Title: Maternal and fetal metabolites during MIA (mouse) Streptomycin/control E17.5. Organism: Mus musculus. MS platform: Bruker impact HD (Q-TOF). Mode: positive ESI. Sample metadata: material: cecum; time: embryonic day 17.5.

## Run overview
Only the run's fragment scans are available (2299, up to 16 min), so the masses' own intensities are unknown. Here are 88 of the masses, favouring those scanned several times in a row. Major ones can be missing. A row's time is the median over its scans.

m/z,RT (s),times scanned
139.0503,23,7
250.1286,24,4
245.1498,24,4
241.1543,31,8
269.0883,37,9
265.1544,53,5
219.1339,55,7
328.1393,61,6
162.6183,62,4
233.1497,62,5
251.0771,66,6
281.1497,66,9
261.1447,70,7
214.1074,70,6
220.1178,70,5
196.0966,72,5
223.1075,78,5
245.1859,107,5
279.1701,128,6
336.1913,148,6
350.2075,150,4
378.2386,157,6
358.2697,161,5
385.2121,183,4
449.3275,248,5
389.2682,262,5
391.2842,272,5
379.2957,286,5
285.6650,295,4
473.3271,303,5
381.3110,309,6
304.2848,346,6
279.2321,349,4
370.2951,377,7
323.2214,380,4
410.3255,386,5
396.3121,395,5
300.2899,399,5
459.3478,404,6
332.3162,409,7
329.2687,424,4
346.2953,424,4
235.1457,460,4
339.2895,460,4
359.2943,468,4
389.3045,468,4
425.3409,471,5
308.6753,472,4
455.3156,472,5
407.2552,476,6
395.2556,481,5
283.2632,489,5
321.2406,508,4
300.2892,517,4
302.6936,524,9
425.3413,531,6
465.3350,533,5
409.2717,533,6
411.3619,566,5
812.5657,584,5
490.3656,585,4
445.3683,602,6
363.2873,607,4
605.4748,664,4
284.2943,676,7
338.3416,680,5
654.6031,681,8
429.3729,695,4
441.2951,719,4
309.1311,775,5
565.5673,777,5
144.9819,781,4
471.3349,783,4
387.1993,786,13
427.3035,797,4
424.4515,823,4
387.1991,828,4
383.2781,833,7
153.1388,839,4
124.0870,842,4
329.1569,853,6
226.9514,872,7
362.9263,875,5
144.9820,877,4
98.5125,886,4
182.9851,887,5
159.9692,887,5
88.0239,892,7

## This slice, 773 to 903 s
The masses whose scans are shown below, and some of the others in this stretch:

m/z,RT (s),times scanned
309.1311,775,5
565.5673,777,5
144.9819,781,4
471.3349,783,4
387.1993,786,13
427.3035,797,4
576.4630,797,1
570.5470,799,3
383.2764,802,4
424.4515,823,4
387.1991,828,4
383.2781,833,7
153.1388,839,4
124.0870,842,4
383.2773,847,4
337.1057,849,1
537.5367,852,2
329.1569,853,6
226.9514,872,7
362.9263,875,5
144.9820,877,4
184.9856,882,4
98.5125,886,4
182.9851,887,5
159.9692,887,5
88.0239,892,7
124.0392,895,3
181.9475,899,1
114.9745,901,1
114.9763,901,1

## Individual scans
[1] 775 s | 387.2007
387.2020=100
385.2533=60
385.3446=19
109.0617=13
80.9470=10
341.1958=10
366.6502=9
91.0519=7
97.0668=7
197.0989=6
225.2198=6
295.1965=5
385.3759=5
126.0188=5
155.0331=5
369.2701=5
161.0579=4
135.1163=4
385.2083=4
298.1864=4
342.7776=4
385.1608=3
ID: Precursor loses CH2O2 to 341.1958. Small ions: 126.0188 C5H4NO3+.

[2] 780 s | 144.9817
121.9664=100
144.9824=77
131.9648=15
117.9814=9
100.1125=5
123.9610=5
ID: Reads as inorganic or metal-containing ion.

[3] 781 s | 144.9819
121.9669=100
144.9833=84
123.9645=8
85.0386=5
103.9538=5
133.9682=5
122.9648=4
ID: Reads as inorganic or metal-containing ion.

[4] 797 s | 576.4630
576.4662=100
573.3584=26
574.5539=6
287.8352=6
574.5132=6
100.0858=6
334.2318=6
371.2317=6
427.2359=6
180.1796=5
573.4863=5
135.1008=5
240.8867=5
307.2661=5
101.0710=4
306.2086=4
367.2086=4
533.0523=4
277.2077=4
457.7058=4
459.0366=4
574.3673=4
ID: Small ions: 135.1008 C6H15O3+, 101.0710 C4H9N2O+, 100.0858 C4H10N3+.

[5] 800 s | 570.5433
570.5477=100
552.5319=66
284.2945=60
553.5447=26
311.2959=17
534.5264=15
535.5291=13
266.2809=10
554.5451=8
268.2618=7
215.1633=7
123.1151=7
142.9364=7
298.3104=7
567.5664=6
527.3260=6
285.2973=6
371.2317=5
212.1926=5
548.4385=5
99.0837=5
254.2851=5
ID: Likely the lipid Cer 35:0;O3 (C35H71NO4, [M+H]+).
Peaks:
215.1633 = C12H23O3+
254.2851 = C17H36N+
268.2618 = C17H34NO+
284.2945 = C18H38NO+
298.3104 = C19H40NO+
311.2959 = C20H39O2+
534.5264 = C35H68NO2+ loss of 2 H2O
552.5319 = C35H70NO3+ loss of H2O
570.5477 = C35H72NO4+ (precursor)

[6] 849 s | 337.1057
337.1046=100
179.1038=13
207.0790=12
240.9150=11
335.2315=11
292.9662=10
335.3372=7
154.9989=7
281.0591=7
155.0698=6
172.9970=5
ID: Best ion formula, uncertain: C18H18NaO5+. A better scan would help confirm this.

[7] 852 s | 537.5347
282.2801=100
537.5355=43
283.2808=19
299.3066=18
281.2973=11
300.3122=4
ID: Tentatively N-[2-(hexadecanoylamino)ethyl]hexadecanamide, CCCCCCCCCCCCCCCC(=O)NCCNC(=O)CCCCCCCCCCCCCCC or a related isomer (C34H68N2O2, [M+H]+).
Peaks:
281.2973 = C18H37N2+
282.2801 = C18H36NO+
299.3066 = C18H39N2O+
537.5355 = C34H69N2O2+ (precursor)
Ranked candidates for C34H68N2O2 [M+H]+:
N-[2-(hexadecanoylamino)ethyl]hexadecanamide, CCCCCCCCCCCCCCCC(=O)NCCNC(=O)CCCCCCCCCCCCCCC: 0.39
other: 0.61

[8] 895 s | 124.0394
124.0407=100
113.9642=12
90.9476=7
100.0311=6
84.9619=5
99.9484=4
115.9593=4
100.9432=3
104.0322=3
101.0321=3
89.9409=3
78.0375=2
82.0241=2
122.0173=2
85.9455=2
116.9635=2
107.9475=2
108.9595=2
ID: Best ion formula, uncertain: C6H6NO2+.

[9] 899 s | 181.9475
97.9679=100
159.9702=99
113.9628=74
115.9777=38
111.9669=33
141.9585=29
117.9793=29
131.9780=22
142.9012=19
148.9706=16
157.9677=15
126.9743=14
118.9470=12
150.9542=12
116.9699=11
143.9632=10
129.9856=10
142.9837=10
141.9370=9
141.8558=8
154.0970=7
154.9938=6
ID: Reads as inorganic or metal-containing ion.

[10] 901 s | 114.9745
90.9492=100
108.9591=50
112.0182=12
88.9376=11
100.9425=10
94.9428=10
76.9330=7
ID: Reads as inorganic or metal-containing ion.

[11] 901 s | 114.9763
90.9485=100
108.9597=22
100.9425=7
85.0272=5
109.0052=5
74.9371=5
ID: Reads as inorganic or metal-containing ion.

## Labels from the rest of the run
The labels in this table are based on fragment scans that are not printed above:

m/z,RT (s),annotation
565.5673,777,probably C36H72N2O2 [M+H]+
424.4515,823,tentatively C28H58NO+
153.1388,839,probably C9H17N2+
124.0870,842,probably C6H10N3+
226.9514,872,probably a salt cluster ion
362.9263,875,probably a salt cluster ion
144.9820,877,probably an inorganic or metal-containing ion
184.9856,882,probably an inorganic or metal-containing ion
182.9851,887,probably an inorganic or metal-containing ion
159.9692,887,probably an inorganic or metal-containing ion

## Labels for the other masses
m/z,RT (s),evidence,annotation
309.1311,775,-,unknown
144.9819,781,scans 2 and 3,probably an inorganic or metal-containing ion
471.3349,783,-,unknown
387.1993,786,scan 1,unknown
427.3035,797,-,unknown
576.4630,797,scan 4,unknown
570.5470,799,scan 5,"likely Cer 35:0;O3, C35H71NO4 [M+H]+"
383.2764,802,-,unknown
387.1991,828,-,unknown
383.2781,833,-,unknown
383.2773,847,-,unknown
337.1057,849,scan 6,tentatively C18H18NaO5+
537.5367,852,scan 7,"tentatively N-[2-(hexadecanoylamino)ethyl]hexadecanamide or an isomer, C34H68N2O2 [M+H]+, usually a lab contaminant"
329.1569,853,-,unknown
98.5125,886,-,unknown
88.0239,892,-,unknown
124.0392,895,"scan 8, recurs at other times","tentatively C6H6NO2+ (perhaps background, or a peak's tail)"
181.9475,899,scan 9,probably an inorganic or metal-containing ion
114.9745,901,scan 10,probably an inorganic or metal-containing ion
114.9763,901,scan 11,probably an inorganic or metal-containing ion